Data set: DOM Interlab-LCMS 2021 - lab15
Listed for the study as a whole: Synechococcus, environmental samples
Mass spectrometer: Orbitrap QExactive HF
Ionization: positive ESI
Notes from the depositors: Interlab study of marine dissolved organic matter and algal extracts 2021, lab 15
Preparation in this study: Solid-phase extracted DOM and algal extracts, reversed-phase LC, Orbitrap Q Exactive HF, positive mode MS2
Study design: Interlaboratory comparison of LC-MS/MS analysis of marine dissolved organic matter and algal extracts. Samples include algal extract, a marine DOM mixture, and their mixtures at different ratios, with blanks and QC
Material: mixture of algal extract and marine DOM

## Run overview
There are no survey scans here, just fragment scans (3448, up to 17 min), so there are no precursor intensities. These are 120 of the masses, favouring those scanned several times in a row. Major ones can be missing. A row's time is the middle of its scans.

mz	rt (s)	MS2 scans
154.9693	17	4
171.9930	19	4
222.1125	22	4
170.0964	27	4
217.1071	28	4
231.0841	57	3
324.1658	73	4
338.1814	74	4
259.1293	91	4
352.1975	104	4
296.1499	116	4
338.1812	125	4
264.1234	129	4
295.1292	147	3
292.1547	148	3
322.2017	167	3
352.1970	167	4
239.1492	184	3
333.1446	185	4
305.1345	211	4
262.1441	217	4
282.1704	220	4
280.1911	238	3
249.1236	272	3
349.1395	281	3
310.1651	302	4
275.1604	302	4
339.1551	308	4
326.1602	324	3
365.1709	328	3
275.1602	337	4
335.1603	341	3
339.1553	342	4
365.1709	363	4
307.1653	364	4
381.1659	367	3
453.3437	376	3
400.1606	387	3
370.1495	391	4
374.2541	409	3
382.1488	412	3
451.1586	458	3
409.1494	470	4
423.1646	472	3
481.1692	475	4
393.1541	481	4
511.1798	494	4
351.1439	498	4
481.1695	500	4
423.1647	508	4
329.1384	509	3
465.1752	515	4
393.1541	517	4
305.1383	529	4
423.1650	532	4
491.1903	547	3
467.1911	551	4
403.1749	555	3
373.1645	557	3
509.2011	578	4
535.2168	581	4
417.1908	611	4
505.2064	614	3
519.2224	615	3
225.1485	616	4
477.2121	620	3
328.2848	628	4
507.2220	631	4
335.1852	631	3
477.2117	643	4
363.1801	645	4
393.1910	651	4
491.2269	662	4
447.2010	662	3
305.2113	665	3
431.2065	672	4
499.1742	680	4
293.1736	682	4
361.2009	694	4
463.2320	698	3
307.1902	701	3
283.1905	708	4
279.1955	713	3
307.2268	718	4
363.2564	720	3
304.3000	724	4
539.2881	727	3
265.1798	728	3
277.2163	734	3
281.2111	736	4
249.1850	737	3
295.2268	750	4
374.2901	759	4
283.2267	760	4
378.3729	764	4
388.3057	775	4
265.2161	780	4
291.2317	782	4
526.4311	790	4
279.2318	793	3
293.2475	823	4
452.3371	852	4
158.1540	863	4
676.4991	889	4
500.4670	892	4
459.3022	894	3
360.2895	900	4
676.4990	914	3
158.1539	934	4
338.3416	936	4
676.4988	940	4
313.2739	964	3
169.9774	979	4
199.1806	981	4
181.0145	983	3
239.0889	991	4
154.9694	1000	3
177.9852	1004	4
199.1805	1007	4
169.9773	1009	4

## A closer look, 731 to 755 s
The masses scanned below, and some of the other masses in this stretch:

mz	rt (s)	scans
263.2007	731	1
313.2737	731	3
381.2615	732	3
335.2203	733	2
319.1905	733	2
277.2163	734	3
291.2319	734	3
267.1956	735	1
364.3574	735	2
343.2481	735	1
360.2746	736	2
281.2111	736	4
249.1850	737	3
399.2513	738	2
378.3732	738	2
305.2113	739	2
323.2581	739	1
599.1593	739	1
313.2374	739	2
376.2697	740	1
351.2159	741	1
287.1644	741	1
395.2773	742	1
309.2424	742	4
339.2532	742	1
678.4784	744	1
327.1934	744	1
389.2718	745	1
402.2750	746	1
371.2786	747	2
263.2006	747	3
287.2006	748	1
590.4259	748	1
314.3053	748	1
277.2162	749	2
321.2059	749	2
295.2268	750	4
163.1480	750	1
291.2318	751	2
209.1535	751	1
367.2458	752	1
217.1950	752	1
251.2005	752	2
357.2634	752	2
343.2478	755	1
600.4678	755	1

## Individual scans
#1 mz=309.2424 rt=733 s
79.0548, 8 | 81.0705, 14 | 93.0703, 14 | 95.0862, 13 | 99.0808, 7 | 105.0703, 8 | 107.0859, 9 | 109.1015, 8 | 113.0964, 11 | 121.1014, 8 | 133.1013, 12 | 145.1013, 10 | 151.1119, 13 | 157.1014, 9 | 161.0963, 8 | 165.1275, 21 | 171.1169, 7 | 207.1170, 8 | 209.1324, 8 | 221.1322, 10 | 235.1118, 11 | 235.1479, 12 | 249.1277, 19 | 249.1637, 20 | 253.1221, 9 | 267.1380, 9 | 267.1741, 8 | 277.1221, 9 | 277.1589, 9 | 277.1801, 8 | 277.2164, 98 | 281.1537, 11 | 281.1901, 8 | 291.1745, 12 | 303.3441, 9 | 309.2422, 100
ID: Composition C19H33O3+; not identified further.
Possible structures for C19H32O3 [M+H]+ (probability): CCC=CCC1C(=O)CCC1CCCCCCCC(=O)OC: 13% | methyl (7E)-7-(2-hexyl-5-oxocyclopentylidene)heptanoate, CCCCCCC1CCC(=O)C1=CCCCCCC(=O)OC: 4% | not listed: 83%

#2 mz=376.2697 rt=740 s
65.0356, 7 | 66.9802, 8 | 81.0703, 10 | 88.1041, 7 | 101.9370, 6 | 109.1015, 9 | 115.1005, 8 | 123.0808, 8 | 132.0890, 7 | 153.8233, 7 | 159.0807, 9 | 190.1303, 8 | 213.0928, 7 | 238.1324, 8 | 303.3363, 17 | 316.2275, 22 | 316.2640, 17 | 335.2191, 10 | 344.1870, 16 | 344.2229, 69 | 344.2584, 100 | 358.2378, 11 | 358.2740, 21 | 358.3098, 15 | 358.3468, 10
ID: Small ions: 123.0808 C8H11O+, 109.1015 C8H13+, 81.0703 C6H9+.

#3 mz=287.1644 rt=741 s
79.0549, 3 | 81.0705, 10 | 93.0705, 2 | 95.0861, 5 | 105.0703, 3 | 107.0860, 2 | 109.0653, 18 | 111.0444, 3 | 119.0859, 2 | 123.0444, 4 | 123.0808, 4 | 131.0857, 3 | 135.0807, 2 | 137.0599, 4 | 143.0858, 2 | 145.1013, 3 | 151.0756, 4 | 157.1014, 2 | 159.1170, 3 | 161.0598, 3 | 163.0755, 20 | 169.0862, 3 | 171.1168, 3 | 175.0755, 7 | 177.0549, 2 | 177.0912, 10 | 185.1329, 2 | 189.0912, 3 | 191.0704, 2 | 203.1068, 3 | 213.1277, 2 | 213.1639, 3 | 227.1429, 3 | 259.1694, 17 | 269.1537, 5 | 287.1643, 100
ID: Composition C18H23O3+; not identified further.

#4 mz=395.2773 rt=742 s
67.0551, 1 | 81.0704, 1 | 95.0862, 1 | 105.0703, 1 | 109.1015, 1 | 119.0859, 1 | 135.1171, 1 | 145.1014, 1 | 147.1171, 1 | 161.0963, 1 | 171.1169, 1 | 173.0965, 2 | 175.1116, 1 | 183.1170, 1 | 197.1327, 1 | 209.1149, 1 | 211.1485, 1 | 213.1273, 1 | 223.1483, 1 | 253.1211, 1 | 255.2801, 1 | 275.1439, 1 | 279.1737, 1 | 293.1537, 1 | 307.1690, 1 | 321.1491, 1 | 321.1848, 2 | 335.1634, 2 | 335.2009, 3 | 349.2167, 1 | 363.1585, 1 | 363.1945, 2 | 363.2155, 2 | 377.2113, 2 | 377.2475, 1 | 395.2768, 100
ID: Small ions: 171.1169 C13H15+, 147.1171 C11H15+, 145.1014 C11H13+, 109.1015 C8H13+, 105.0703 C8H9+.

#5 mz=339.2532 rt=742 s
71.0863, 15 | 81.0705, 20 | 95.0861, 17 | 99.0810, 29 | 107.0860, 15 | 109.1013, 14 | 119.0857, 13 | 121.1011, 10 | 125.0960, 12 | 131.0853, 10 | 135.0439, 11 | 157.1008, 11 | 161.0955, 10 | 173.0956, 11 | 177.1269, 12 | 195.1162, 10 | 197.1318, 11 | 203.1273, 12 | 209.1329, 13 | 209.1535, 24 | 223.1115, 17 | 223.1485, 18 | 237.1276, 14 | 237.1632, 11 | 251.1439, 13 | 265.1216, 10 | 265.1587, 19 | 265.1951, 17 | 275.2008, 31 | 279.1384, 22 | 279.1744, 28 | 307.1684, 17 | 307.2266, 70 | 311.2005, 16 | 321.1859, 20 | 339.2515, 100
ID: Composition C20H35O4+; not identified further.
Possible structures for C20H34O4 [M+H]+ (probability): Kirenol, CC1(C(O)CO)C=C2CCC3C(C)(CO)CC(O)CC3(C)C2CC1: 19% | aphidicolin, CC1(CO)C(O)CCC2(C)C1CCC1CC3CC12CCC3(O)CO: 9% | 12beta-hydroxycyclooctatin, CC(C)C1CC(O)C2(C)CC3C(CO)CC(O)C3C(C)(O)CC=C12: 4% | not listed: 68%

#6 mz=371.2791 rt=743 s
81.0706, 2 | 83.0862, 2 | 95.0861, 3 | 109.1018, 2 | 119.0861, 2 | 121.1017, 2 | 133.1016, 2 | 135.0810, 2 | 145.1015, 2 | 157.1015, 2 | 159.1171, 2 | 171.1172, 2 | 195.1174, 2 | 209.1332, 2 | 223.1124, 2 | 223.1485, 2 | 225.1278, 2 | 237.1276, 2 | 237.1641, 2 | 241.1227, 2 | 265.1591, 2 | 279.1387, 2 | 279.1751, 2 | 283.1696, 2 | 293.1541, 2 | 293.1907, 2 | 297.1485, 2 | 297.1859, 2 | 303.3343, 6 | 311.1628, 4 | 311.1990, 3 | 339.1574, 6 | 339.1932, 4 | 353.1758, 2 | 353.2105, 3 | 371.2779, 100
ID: Tentative composition C21H39O5+. This spectrum alone may not be enough to confirm it.

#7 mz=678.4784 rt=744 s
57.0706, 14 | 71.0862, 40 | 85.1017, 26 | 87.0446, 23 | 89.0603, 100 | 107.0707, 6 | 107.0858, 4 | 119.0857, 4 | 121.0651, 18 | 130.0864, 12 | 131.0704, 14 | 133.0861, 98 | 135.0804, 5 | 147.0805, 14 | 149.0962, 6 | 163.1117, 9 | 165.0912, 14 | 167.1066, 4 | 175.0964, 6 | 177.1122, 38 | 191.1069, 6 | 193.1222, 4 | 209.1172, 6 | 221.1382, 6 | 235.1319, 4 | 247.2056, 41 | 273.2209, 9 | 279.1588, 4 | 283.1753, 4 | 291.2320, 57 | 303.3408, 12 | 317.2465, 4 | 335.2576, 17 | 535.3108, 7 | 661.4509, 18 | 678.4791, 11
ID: Composition C35H68NO11+; not identified further.

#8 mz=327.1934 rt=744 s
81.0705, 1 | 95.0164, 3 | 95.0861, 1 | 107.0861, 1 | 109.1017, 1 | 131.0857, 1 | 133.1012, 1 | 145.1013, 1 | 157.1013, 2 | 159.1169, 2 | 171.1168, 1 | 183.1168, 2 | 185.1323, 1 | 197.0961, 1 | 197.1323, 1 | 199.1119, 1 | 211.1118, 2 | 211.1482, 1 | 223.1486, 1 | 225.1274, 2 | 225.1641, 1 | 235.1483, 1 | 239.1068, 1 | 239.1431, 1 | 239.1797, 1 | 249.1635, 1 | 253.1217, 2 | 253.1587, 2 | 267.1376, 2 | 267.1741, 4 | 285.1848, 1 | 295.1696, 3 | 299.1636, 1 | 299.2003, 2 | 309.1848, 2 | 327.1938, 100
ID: Composition C19H28NaO3+; not identified further. This ion alone may not settle the call.

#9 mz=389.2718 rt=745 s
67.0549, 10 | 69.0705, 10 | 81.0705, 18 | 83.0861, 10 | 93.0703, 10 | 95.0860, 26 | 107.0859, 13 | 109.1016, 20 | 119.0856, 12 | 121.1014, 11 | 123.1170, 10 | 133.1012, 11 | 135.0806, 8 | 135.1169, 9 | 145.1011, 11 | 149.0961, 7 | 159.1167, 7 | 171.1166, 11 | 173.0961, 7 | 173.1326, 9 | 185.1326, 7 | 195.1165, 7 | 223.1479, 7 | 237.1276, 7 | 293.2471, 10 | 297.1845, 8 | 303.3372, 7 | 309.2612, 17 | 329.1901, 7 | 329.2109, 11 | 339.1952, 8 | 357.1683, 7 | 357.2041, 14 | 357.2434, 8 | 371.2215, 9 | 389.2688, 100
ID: Tentative formulas, best first: C21H41O4S+ 0.90. The first would be C21H40O4S as [M+H]+. Small ions: 119.0856 C9H11+, 109.1016 C8H13+, 107.0859 C8H11+, 95.0860 C7H11+, 81.0705 C6H9+.

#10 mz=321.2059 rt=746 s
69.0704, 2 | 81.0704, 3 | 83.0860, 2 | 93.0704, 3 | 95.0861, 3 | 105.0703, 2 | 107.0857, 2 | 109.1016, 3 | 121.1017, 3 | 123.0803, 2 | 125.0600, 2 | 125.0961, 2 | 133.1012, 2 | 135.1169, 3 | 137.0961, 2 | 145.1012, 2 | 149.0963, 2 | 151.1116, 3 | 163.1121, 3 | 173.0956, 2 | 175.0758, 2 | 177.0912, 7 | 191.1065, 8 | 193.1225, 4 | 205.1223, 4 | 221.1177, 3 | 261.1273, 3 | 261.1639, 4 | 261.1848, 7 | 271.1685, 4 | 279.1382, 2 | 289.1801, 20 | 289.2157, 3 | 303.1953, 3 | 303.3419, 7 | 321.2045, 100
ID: Precursor loses H2O to 303.1953, CH4O to 289.1801, C2H4O2 to 261.1848. Small ions: 163.1121 C11H15O+, 135.1169 C10H15+, 121.1017 C9H13+, 109.1016 C8H13+, 95.0861 C7H11+.

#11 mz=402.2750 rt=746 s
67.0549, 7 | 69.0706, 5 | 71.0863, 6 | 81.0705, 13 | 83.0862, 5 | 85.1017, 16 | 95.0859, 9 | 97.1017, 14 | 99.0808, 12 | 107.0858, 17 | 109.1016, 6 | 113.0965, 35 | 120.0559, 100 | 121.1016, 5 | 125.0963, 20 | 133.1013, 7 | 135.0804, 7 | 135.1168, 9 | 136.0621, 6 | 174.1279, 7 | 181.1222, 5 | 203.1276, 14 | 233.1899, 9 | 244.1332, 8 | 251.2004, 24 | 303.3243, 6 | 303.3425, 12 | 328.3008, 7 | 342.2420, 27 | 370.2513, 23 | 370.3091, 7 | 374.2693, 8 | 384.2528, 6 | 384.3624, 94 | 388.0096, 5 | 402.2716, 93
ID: Small ions: 125.0963 C8H13O+, 120.0559 C6H6N3+, 113.0965 C7H13O+, 107.0858 C8H11+, 85.1017 C6H13+.

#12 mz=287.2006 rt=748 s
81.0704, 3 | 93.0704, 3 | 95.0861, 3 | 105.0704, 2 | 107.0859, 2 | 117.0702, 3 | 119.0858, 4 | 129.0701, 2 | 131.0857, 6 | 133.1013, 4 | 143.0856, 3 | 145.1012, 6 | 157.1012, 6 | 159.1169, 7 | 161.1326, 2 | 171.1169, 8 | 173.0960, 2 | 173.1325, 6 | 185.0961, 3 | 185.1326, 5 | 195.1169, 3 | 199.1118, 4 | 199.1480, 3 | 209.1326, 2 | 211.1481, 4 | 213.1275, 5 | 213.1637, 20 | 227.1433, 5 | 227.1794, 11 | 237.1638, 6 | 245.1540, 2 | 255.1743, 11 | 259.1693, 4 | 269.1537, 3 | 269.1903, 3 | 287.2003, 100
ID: Composition C19H27O2+; not identified further.

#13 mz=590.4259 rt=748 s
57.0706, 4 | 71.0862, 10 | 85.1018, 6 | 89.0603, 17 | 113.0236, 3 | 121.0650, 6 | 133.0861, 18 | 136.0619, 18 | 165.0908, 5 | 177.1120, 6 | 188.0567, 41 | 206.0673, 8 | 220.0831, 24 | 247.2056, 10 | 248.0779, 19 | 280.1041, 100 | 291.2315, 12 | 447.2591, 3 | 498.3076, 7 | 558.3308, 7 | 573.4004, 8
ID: Tentative composition C31H60NO9+.

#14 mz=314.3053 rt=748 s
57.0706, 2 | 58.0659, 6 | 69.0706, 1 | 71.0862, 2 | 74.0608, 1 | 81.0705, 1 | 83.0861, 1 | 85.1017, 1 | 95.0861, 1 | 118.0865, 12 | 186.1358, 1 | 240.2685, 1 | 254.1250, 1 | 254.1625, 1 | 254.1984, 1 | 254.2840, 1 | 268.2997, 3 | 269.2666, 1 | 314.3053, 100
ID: Ion C19H40NO2+, likely [M]+ of C19H40NO2; structure open.
Possible structures for C19H40NO2 [M]+ (probability): (2-methoxy-2-oxoethyl)-dimethyl-tetradecylazanium, CCCCCCCCCCCCCC[N+](C)(C)CC(=O)OC: 34% | not listed: 66%

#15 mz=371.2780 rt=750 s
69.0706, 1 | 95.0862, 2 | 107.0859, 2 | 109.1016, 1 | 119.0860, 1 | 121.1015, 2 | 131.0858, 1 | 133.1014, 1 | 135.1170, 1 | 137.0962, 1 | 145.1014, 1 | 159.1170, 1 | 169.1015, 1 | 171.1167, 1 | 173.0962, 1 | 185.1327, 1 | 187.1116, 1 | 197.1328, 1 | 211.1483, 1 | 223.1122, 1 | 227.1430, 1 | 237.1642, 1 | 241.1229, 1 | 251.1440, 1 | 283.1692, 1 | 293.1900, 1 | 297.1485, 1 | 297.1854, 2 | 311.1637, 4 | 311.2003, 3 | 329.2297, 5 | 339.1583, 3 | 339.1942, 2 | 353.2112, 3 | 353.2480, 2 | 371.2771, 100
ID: Small ions: 159.1170 C12H15+, 121.1015 C9H13+, 119.0860 C9H11+, 107.0859 C8H11+, 95.0862 C7H11+.

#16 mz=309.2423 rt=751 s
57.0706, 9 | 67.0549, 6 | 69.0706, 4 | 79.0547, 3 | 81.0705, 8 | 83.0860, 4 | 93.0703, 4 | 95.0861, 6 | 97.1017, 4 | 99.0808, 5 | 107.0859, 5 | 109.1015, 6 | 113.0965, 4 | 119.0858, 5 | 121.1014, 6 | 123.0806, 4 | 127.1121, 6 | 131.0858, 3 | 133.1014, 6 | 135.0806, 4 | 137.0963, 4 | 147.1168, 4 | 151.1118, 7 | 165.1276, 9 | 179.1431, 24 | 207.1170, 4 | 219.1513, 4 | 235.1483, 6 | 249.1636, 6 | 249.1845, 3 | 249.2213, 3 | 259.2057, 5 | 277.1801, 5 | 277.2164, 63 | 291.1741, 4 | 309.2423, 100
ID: Ion C19H33O3+, likely [M+H]+ of C19H32O3; structure open.

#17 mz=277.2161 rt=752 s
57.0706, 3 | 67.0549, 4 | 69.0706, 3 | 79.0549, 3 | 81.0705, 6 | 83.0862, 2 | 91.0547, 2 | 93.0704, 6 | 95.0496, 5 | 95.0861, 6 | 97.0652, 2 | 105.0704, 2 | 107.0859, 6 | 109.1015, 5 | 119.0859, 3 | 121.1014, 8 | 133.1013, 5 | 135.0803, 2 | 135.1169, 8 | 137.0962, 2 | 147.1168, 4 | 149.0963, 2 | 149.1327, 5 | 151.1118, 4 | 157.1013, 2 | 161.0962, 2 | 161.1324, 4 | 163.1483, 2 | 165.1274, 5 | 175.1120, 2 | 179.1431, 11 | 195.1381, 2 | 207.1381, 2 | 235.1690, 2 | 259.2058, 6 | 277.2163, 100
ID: Composition C18H29O2+; not identified further.

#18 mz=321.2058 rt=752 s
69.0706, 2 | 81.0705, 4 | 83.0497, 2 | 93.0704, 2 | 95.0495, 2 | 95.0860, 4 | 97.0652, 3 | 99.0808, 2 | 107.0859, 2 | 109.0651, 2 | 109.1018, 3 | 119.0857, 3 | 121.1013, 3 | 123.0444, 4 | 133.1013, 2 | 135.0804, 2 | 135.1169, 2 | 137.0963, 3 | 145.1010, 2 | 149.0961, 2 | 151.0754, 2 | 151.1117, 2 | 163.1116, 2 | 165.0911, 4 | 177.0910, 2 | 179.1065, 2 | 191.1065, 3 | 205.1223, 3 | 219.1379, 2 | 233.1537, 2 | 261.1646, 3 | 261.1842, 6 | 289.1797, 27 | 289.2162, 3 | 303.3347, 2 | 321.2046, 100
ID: Tentative formulas, best first: C19H29O4+ 0.78. The first would be C19H28O4 as [M+H]+. Precursor loses CH4O to 289.1797, C2H4O2 to 261.1842. Small ions: 137.0963 C9H13O+, 123.0444 C7H7O2+, 109.1018 C8H13+, 95.0860 C7H11+, 81.0705 C6H9+.

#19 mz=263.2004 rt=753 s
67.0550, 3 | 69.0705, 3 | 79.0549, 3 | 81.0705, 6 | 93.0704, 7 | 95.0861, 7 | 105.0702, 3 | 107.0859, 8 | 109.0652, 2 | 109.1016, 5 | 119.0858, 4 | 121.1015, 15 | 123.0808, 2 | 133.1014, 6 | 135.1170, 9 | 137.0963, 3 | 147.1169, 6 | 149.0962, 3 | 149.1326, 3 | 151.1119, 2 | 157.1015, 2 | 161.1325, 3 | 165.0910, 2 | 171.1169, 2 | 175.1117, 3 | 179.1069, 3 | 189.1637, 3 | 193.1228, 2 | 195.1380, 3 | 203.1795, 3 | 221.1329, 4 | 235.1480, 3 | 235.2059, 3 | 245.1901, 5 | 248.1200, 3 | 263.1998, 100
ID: Composition C17H27O2+; not identified further.

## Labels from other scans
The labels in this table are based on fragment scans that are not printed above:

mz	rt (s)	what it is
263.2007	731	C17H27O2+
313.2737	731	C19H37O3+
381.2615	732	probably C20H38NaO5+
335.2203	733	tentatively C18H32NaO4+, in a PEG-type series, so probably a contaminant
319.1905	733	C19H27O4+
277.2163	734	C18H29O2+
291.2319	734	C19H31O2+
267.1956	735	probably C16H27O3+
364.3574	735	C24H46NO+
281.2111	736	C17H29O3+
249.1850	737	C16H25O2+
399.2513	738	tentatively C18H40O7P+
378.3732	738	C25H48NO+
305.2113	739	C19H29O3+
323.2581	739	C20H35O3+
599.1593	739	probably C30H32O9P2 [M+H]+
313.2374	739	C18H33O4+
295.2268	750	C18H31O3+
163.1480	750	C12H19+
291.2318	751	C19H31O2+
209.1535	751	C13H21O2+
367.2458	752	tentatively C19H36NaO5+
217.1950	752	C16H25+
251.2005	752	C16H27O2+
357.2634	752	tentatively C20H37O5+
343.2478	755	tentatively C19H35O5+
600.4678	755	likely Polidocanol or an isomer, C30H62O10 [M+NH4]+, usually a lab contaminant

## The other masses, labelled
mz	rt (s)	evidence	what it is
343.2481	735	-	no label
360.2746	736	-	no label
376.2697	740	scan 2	no label
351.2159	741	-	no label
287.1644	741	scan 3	C18H23O3+
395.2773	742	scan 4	no label
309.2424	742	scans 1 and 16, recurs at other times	probably C19H32O3 [M+H]+ (perhaps background, or a peak's tail)
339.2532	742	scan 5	C20H35O4+
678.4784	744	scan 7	C35H68NO11+
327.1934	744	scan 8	probably C19H28NaO3+
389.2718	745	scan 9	no label
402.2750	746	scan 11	no label
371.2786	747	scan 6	tentatively C21H39O5+
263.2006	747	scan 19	C17H27O2+
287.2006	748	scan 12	C19H27O2+
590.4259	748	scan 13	tentatively C31H60NO9+
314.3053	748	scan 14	probably C19H40NO2 [M]+
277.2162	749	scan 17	C18H29O2+
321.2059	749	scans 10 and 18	no label